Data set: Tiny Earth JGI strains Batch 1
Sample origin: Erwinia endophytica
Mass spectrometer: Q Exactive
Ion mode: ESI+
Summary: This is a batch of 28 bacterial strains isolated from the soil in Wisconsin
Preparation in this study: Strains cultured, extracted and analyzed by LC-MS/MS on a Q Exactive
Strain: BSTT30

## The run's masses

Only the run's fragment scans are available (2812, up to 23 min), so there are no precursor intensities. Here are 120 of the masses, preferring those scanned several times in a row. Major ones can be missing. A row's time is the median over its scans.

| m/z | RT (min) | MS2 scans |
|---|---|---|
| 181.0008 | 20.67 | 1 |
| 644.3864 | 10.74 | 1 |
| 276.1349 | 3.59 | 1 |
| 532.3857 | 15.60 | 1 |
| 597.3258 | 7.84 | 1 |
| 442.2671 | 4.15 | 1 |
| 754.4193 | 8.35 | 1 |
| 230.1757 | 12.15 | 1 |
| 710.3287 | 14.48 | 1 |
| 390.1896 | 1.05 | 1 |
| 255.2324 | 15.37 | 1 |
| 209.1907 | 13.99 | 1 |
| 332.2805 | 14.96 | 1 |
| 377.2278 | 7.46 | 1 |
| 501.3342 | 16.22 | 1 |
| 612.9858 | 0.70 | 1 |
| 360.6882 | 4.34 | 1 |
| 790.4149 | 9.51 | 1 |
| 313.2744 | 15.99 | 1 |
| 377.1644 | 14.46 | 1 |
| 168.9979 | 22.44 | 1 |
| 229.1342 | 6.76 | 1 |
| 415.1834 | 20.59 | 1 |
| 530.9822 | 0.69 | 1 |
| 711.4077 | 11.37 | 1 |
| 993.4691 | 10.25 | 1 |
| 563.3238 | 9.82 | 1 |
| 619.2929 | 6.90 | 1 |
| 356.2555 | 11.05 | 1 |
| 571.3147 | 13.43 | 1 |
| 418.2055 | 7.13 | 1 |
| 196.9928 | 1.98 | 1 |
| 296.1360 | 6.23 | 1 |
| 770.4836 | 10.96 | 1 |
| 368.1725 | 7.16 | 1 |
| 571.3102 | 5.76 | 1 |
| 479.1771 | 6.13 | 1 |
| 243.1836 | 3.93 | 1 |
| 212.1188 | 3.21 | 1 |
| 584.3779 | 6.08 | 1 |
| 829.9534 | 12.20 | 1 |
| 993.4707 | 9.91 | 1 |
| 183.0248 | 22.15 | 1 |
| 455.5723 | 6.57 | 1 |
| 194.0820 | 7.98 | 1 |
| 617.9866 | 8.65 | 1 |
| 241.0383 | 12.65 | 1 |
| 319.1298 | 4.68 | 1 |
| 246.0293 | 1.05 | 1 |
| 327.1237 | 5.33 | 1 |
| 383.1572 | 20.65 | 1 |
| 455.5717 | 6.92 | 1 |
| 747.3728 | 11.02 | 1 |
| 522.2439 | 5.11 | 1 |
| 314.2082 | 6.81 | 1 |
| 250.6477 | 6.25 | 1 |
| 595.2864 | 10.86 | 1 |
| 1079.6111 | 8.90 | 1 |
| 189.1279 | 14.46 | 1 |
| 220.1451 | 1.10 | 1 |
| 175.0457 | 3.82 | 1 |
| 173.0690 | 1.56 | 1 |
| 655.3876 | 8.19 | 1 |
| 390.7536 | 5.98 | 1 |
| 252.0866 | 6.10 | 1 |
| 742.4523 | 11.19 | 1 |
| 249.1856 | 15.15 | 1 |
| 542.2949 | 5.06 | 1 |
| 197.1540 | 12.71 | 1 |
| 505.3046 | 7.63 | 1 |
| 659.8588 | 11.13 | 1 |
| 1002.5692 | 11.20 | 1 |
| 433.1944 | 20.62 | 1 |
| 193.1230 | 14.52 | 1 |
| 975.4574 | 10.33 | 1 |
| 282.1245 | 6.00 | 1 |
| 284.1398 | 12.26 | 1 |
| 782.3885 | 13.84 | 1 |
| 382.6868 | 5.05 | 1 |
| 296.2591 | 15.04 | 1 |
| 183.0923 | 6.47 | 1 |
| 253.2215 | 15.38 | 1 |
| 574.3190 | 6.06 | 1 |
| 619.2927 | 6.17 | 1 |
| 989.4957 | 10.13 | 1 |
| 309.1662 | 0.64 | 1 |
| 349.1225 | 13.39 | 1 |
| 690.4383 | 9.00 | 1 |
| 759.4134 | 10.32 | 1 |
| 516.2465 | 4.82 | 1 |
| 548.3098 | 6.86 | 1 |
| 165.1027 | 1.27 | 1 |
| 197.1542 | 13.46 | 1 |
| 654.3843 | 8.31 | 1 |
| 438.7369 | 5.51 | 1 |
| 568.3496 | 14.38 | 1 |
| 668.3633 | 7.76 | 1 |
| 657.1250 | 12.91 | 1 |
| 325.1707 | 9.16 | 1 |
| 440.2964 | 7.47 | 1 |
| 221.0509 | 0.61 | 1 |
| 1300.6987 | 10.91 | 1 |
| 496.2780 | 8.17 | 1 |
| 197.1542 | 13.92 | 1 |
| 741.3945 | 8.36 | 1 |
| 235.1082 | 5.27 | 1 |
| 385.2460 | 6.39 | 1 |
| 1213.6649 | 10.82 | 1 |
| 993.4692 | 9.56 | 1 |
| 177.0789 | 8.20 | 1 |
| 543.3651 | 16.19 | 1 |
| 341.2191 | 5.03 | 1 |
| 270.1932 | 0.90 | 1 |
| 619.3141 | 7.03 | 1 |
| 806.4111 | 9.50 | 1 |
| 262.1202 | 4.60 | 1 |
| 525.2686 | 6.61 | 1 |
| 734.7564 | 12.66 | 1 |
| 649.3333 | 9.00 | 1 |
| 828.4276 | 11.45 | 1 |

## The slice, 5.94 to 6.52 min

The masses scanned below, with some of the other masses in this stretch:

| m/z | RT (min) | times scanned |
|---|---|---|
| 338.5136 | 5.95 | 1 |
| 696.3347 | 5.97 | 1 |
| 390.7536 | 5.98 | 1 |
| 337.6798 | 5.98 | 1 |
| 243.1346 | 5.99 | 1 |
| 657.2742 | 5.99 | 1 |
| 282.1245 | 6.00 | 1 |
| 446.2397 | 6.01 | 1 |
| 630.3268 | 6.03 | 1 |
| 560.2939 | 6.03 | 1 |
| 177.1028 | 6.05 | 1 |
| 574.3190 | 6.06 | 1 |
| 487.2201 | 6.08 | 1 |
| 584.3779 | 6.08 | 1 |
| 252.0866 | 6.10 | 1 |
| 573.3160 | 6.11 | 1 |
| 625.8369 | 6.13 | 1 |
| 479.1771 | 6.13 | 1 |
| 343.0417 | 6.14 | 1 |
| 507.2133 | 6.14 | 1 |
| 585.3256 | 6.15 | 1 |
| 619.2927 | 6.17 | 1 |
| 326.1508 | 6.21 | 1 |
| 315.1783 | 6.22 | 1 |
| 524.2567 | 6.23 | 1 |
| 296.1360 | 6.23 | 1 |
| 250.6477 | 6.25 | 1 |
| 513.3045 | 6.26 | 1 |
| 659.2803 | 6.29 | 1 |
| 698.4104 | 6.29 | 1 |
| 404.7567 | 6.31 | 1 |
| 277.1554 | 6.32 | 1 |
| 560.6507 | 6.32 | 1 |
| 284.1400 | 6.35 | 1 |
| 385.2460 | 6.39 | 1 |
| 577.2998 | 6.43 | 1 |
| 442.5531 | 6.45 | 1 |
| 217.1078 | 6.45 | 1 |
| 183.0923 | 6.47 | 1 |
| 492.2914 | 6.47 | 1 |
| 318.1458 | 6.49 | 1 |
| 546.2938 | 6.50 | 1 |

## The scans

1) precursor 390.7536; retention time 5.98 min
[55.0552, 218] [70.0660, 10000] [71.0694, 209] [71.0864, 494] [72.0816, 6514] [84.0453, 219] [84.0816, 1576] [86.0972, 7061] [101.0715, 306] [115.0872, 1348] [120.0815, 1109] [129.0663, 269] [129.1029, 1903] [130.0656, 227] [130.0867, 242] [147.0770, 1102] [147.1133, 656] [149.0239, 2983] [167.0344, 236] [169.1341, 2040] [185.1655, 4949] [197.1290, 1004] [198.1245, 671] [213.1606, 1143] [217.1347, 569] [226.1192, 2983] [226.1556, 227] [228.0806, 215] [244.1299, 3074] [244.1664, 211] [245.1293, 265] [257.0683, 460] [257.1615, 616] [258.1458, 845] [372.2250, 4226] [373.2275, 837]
By mass alone: 169.1341 C9H17N2O+, 147.1133 C6H15N2O2+, 147.0770 C5H11N2O3+, 129.1029 C6H13N2O+, 120.0815 C8H10N+, 115.0872 C5H11N2O+, 86.0972 C5H12N+. Commonly read as 86.0972 (leucine or isoleucine immonium), though other structures fit.

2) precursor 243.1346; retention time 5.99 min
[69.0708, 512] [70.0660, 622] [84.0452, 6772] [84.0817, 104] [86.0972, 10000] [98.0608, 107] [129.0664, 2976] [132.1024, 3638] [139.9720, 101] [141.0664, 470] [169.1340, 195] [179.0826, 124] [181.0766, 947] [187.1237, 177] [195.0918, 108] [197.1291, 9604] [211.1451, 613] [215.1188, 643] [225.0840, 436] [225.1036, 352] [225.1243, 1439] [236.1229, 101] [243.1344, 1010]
C11H19N2O4+; most likely C11H18N2O4 as [M+H]+. No structure assigned. Class: Carboxylic acids and derivatives.
Candidates for C11H18N2O4 [M+H]+, with the chance of each: 3-(5-butan-2-yl-3,6-dioxopiperazin-2-yl)propanoic acid, CCC(C)C1NC(=O)C(CCC(=O)O)NC1=O: 0.07 | PyroglutamylIsoleucine, CCC(C)C(NC(=O)C1CCC(=O)N1)C(=O)O: 0.06 | Pyroglutamylleucine, CC(C)CC(NC(=O)C1CCC(=O)N1)C(=O)O: 0.05 | other: 0.82
Assigned peaks: m/z 69.0708 C5H9+ | m/z 70.0660 C4H8N+ | m/z 84.0452 C4H6NO+ | m/z 86.0972 C5H12N+ | m/z 129.0664 C5H9N2O2+ | m/z 132.1024 C6H14NO2+ | m/z 141.0664 C6H9N2O2+ | m/z 197.1291 C10H17N2O2+ | m/z 225.1243 C11H17N2O3+ | m/z 243.1344 precursor

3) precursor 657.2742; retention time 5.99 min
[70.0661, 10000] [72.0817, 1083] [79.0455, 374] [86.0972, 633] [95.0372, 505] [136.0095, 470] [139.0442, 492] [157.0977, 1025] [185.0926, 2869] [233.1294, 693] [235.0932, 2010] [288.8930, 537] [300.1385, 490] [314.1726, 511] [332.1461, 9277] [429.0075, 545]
Best ion formula, uncertain: C27H41N6O13+.
Assigned peaks: m/z 70.0661 C4H8N+ | m/z 72.0817 C4H10N+ | m/z 86.0972 C5H12N+ | m/z 157.0977 C7H13N2O2+ | m/z 185.0926 C8H13N2O3+ | m/z 233.1294 C13H17N2O2+ | m/z 235.0932 C8H15N2O6+ | m/z 300.1385 C21H18NO+ | m/z 314.1726 C14H24N3O5+ | m/z 332.1461 C13H22N3O7+

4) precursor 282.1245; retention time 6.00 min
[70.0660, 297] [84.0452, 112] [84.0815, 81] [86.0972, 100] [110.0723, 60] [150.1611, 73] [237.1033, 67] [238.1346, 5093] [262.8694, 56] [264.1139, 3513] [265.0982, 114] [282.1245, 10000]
Composition C16H16N3O2+; not identified further.
Assigned peaks: m/z 70.0660 C4H8N+ | m/z 238.1346 C15H16N3+ | m/z 264.1139 C16H14N3O+ | m/z 282.1245 precursor

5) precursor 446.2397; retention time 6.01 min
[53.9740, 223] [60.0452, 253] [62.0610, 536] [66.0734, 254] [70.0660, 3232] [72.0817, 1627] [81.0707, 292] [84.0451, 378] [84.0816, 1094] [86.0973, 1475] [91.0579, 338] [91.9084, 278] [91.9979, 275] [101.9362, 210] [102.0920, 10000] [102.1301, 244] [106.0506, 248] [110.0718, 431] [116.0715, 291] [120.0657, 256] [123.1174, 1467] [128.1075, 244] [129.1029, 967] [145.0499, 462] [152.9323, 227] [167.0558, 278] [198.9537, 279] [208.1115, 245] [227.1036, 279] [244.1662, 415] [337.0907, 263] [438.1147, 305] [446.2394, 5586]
By mass alone: 129.1029 C6H13N2O+, 123.1174 C9H15+, 102.0920 C5H12NO+, 84.0816 C5H10N+.

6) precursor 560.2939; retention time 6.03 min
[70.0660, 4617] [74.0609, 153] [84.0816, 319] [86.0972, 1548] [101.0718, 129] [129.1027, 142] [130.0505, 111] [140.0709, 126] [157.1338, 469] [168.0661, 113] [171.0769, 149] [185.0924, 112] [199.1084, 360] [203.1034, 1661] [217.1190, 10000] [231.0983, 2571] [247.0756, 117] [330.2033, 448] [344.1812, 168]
C24H42N5O10+; most likely C24H41N5O10 as [M+H]+. No structure assigned. Class: Polypeptides.
Candidates for C24H41N5O10 [M+H]+, with the chance of each: CCC(C)C(NC(=O)C(CCC(=O)O)NC(=O)C(N)C(C)O)C(=O)N1CCCC1C(=O)NC(C(=O)O)C(C)O (in silico): 0.20 | other: 0.80
Assigned peaks: m/z 70.0660 C4H8N+ | m/z 86.0972 C5H12N+ | m/z 157.1338 C8H17N2O+ | m/z 203.1034 C8H15N2O4+ | m/z 217.1190 C9H17N2O4+ | m/z 231.0983 C9H15N2O5+ | m/z 330.2033 C15H28N3O5+

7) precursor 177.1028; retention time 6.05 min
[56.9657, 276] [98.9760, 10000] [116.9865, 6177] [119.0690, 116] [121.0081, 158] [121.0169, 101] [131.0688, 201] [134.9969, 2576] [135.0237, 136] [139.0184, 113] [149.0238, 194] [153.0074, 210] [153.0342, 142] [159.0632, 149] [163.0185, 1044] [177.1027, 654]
Best ion formula, uncertain: C10H13N2O+. This ion alone may not settle the call. Some main peaks are unassigned, so the spectrum may be mixed.

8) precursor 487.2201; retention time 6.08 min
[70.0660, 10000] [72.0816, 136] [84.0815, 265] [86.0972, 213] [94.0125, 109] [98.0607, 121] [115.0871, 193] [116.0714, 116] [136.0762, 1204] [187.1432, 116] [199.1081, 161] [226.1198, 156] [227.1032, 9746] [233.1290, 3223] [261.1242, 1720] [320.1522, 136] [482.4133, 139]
Composition C24H31N4O7+; not identified further.
Assigned peaks: m/z 70.0660 C4H8N+ | m/z 136.0762 C8H10NO+ | m/z 227.1032 C10H15N2O4+ | m/z 233.1290 C13H17N2O2+ | m/z 261.1242 C14H17N2O3+

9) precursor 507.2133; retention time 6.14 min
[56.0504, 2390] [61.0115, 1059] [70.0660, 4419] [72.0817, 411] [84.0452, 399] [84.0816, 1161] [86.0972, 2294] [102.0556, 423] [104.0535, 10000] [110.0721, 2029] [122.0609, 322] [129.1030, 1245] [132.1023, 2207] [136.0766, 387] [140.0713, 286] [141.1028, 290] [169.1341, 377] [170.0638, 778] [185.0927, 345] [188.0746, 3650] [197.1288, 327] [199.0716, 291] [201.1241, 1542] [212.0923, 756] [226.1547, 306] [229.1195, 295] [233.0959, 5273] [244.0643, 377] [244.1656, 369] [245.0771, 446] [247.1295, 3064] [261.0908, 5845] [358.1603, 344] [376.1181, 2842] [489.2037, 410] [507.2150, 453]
C20H35N4O9S+; most likely C20H34N4O9S as [M+H]+. No structure assigned. Class: Polypeptides.
Candidates for C20H34N4O9S [M+H]+, with the chance of each: CCC(C)C(NC(=O)C(CC(=O)O)NC(=O)C(CCC(=O)O)NC(=O)C(N)CCSC)C(=O)O (in silico): 0.05 | CSCCC(N)C(=O)NC(CCC(=O)O)C(=O)NC(CC(=O)O)C(=O)NC(CC(C)C)C(=O)O (in silico): 0.05 | other: 0.90
Assigned peaks: m/z 56.0504 C3H6N+ | m/z 61.0115 C2H5S+ | m/z 70.0660 C4H8N+ | m/z 72.0817 C4H10N+ | m/z 84.0816 C5H10N+ | m/z 86.0972 C5H12N+ | m/z 102.0556 C4H8NO2+ | m/z 104.0535 C4H10NS+ | m/z 110.0721 C5H8N3+ | m/z 129.1030 C6H13N2O+ | m/z 132.1023 C6H14NO2+ | m/z 170.0638 C8H12NOS+ | m/z 188.0746 C8H14NO2S+ | m/z 201.1241 C9H17N2O3+ | m/z 212.0923 C10H14NO4+ | m/z 233.0959 C9H17N2O3S+ | m/z 245.0771 C9H13N2O6+ | m/z 247.1295 C10H19N2O5+ | m/z 261.0908 C10H17N2O4S+ | m/z 376.1181 C14H22N3O7S+ | m/z 489.2037 C20H33N4O8S+ | m/z 507.2150 precursor

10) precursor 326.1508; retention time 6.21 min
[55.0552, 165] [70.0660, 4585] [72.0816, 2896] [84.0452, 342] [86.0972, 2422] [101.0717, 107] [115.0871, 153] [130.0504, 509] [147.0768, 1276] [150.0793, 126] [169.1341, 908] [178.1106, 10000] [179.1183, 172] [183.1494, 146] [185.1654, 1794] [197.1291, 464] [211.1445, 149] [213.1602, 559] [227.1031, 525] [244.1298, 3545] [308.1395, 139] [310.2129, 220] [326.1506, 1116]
Best ion formula, uncertain: C18H20N3O3+.
Assigned peaks: m/z 70.0660 C4H8N+ | m/z 72.0816 C4H10N+ | m/z 86.0972 C5H12N+ | m/z 130.0504 C5H8NO3+ | m/z 147.0768 C5H11N2O3+ | m/z 178.1106 C10H14N2O+• | m/z 326.1506 precursor

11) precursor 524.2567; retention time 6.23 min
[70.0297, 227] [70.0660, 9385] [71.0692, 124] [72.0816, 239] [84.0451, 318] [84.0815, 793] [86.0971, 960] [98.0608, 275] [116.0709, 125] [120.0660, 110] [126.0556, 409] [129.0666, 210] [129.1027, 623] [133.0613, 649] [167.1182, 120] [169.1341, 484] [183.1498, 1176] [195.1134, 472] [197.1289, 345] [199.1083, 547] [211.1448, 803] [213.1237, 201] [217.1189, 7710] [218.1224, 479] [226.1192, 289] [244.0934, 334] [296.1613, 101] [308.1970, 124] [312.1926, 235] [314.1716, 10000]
By mass alone: 129.1027 C6H13N2O+, 86.0971 C5H12N+, 84.0815 C5H10N+.

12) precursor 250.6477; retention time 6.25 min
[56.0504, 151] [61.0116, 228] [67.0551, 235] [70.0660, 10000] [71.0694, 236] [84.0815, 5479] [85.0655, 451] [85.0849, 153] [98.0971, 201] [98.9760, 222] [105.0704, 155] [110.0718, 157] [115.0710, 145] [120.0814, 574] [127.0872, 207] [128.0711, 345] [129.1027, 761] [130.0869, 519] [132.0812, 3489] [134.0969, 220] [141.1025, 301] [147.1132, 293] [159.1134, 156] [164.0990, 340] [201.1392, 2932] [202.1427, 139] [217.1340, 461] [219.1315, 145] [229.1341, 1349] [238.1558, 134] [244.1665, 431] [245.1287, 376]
Not annotated.

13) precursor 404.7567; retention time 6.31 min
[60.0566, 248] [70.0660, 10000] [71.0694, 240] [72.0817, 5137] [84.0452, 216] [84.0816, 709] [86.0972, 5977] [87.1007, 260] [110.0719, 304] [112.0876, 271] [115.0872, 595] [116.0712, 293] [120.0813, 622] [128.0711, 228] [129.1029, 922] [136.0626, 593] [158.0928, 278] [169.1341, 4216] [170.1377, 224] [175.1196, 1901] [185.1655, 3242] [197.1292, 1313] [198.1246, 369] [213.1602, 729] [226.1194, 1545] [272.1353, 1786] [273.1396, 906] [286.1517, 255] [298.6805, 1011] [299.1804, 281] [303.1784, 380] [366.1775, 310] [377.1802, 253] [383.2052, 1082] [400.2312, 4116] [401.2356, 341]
By mass alone: 169.1341 C9H17N2O+, 136.0626 C5H6N5+, 129.1029 C6H13N2O+, 120.0813 C8H10N+, 115.0872 C5H11N2O+, 86.0972 C5H12N+, 84.0816 C5H10N+. Commonly read as 86.0972 (leucine or isoleucine immonium), though other structures fit.

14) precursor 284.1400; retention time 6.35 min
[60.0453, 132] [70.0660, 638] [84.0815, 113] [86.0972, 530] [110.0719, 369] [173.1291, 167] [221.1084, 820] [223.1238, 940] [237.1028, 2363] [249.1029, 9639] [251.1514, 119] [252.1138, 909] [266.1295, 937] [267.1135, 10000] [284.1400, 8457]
C16H18N3O2+; most likely C16H17N3O2 as [M+H]+. No structure assigned.
Assigned peaks: m/z 70.0660 C4H8N+ | m/z 86.0972 C5H12N+ | m/z 221.1084 C15H13N2+ | m/z 223.1238 C15H15N2+ | m/z 237.1028 C15H13N2O+ | m/z 249.1029 C16H13N2O+ | m/z 252.1138 C15H14N3O+ | m/z 266.1295 C16H16N3O+ | m/z 267.1135 C16H15N2O2+ | m/z 284.1400 precursor

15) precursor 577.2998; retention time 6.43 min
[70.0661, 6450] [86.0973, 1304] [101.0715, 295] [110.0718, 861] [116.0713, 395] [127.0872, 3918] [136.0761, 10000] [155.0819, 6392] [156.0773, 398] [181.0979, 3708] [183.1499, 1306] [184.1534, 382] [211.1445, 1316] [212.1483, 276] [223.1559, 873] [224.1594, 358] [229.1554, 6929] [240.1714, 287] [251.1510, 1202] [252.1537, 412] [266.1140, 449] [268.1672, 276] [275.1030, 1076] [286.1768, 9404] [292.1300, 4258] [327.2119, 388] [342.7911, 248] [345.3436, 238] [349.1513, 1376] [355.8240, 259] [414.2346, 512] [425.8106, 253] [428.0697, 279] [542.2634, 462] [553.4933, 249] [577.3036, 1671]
C27H41N6O8+; most likely C27H40N6O8 as [M+H]+. No structure assigned. Class: Polypeptides.
Assigned peaks: m/z 70.0661 C4H8N+ | m/z 86.0973 C5H12N+ | m/z 110.0718 C5H8N3+ | m/z 127.0872 C6H11N2O+ | m/z 136.0761 C8H10NO+ | m/z 155.0819 C7H11N2O2+ | m/z 181.0979 C9H13N2O2+ | m/z 183.1499 C10H19N2O+ | m/z 211.1445 C11H19N2O2+ | m/z 223.1559 C11H19N4O+ | m/z 229.1554 C11H21N2O3+ | m/z 251.1510 C12H19N4O2+ | m/z 266.1140 C12H16N3O4+ | m/z 275.1030 C14H15N2O4+ | m/z 286.1768 C13H24N3O4+ | m/z 292.1300 C14H18N3O4+ | m/z 349.1513 C16H21N4O5+ | m/z 542.2634 C27H36N5O7+ | m/z 577.3036 precursor

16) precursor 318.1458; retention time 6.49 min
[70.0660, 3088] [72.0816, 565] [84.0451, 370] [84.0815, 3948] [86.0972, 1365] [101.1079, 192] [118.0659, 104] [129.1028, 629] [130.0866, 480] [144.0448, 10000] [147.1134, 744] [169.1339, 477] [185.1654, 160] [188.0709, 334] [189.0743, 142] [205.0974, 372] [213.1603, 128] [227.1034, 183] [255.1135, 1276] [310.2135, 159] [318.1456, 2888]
C16H20N3O4+; most likely C16H19N3O4 as [M+H]+. No structure assigned.
Candidates for C16H19N3O4 [M+H]+, with the chance of each: NC(CCCCNC(=O)C(=O)c1c[nH]c2ccccc12)C(=O)O (in silico): 0.13 | other: 0.87
Assigned peaks: m/z 70.0660 C4H8N+ | m/z 72.0816 C4H10N+ | m/z 84.0815 C5H10N+ | m/z 86.0972 C5H12N+ | m/z 129.1028 C6H13N2O+ | m/z 130.0866 C6H12NO2+ | m/z 144.0448 C9H6NO+ | m/z 147.1134 C6H15N2O2+ | m/z 255.1135 C15H15N2O2+ | m/z 318.1456 precursor

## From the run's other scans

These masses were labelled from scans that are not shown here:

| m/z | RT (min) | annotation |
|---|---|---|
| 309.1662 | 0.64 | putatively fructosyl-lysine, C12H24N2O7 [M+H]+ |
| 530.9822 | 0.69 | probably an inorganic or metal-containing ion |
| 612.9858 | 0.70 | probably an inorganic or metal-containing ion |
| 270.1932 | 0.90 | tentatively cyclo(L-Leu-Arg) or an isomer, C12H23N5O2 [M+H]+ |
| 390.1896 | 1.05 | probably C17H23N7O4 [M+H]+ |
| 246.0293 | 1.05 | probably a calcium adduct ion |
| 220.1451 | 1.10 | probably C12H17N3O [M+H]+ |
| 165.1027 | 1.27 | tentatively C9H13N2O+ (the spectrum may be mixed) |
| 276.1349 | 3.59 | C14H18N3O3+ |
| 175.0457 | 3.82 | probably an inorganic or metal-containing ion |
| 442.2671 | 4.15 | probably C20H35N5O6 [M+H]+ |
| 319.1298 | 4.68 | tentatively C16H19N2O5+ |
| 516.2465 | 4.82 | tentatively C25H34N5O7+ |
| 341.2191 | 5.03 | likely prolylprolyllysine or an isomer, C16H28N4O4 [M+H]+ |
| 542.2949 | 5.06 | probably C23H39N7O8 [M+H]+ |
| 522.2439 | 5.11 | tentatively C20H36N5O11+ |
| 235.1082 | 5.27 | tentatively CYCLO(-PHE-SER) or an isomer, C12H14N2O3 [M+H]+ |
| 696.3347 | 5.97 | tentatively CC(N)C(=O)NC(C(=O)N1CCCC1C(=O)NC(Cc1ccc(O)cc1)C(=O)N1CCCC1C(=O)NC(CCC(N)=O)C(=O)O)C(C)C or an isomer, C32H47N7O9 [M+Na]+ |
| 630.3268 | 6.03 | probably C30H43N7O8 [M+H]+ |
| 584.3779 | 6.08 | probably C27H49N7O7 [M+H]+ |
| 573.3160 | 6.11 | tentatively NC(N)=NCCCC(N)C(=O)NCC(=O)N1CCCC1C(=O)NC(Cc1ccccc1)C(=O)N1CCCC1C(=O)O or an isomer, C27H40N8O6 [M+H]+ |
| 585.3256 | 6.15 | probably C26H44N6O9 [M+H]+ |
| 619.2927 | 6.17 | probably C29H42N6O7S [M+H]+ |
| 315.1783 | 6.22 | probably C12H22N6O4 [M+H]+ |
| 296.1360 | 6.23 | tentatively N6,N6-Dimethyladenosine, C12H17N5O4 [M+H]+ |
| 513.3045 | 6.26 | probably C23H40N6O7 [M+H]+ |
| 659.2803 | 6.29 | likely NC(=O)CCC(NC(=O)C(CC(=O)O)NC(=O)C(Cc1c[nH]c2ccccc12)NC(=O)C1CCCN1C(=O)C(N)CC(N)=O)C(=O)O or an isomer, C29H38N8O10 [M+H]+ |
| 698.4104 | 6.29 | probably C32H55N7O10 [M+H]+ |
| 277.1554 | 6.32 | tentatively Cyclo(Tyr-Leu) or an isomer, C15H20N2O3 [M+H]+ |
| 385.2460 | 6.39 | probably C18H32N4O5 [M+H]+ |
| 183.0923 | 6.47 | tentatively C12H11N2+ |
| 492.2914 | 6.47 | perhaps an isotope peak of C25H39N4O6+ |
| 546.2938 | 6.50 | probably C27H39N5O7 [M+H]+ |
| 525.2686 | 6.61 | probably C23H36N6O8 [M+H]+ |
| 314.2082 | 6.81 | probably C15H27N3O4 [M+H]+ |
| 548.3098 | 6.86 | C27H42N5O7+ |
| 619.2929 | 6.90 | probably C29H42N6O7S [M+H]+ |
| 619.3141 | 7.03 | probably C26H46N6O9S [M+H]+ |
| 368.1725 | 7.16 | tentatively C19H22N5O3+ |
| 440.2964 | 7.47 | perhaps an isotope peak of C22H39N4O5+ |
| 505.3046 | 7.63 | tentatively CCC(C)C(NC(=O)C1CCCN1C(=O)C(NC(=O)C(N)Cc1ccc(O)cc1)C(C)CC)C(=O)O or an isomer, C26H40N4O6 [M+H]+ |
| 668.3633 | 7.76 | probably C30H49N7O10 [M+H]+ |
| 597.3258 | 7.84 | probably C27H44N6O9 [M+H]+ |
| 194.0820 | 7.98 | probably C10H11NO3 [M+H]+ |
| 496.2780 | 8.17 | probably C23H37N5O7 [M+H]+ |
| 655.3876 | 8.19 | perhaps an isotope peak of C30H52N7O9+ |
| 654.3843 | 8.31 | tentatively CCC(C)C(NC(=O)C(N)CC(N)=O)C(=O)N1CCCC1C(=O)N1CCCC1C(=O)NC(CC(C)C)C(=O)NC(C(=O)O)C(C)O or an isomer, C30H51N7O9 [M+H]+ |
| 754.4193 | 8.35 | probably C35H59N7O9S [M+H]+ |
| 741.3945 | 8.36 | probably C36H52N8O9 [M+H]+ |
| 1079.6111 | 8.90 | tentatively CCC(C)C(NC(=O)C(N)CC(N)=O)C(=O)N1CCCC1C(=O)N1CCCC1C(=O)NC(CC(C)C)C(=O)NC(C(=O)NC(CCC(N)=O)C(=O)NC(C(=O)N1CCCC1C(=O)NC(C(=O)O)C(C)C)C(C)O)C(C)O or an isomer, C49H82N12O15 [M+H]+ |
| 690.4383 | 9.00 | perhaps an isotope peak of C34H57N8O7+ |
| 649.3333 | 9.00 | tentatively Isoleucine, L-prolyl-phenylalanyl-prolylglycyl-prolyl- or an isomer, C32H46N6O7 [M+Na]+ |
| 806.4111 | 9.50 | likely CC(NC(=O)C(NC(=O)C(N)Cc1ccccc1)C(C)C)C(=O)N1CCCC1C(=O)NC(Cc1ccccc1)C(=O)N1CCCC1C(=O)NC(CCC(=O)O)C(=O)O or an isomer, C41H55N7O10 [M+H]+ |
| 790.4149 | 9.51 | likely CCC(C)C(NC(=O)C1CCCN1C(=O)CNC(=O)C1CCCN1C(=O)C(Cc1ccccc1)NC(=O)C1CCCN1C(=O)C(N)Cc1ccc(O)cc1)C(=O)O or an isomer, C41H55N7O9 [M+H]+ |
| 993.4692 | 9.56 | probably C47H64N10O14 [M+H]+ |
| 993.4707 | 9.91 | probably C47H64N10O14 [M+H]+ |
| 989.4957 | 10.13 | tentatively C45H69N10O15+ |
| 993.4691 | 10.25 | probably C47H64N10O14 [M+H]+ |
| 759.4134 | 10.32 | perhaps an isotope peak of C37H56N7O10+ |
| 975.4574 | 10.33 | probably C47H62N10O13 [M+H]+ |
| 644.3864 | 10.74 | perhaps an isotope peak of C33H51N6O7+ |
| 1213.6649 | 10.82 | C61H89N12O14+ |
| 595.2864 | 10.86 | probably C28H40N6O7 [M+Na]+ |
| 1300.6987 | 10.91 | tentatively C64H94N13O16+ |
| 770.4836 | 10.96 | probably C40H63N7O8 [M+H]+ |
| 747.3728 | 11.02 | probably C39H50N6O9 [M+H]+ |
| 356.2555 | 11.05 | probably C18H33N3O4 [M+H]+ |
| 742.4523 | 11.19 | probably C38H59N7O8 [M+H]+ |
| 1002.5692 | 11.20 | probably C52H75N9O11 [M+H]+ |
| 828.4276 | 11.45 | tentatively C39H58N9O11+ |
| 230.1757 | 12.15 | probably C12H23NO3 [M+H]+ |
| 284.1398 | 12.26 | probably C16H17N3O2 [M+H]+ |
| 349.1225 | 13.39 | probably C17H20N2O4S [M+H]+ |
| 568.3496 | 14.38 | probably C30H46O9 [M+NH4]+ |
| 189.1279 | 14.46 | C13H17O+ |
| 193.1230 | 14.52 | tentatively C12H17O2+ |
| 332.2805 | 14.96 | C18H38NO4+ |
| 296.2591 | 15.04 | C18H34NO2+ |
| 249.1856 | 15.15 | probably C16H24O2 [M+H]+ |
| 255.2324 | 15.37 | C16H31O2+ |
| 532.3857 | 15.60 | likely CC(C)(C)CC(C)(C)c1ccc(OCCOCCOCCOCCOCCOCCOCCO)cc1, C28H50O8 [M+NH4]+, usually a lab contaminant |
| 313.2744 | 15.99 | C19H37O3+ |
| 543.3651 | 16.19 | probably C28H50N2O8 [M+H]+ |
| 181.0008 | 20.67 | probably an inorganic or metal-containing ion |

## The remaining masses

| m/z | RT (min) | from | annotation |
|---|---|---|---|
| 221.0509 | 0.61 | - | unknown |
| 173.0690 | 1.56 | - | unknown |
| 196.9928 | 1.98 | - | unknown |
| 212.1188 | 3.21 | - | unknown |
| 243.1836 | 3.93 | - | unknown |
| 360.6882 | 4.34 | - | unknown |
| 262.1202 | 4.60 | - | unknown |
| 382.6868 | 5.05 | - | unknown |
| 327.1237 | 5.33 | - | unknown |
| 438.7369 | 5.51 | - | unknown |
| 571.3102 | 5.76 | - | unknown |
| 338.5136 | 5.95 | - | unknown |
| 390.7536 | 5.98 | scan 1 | unknown |
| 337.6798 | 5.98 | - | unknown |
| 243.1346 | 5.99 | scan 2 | probably C11H18N2O4 [M+H]+ |
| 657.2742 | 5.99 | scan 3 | tentatively C27H41N6O13+ |
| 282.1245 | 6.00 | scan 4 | C16H16N3O2+ |
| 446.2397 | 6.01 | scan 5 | unknown |
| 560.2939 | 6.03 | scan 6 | probably C24H41N5O10 [M+H]+ |
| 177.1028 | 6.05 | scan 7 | tentatively C10H13N2O+ (the spectrum may be mixed) |
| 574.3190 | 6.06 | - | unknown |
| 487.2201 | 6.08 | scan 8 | C24H31N4O7+ |
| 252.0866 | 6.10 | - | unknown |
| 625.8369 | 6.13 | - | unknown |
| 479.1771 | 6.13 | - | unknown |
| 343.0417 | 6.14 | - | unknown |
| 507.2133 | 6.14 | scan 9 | probably C20H34N4O9S [M+H]+ |
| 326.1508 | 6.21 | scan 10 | tentatively C18H20N3O3+ |
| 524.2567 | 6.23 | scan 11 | unknown |
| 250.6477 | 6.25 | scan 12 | unknown |
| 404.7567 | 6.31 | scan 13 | unknown |
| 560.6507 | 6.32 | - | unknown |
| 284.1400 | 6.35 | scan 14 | probably C16H17N3O2 [M+H]+ |
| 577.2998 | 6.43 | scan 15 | probably C27H40N6O8 [M+H]+ |
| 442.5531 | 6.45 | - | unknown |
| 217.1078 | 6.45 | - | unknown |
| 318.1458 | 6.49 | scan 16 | probably C16H19N3O4 [M+H]+ |
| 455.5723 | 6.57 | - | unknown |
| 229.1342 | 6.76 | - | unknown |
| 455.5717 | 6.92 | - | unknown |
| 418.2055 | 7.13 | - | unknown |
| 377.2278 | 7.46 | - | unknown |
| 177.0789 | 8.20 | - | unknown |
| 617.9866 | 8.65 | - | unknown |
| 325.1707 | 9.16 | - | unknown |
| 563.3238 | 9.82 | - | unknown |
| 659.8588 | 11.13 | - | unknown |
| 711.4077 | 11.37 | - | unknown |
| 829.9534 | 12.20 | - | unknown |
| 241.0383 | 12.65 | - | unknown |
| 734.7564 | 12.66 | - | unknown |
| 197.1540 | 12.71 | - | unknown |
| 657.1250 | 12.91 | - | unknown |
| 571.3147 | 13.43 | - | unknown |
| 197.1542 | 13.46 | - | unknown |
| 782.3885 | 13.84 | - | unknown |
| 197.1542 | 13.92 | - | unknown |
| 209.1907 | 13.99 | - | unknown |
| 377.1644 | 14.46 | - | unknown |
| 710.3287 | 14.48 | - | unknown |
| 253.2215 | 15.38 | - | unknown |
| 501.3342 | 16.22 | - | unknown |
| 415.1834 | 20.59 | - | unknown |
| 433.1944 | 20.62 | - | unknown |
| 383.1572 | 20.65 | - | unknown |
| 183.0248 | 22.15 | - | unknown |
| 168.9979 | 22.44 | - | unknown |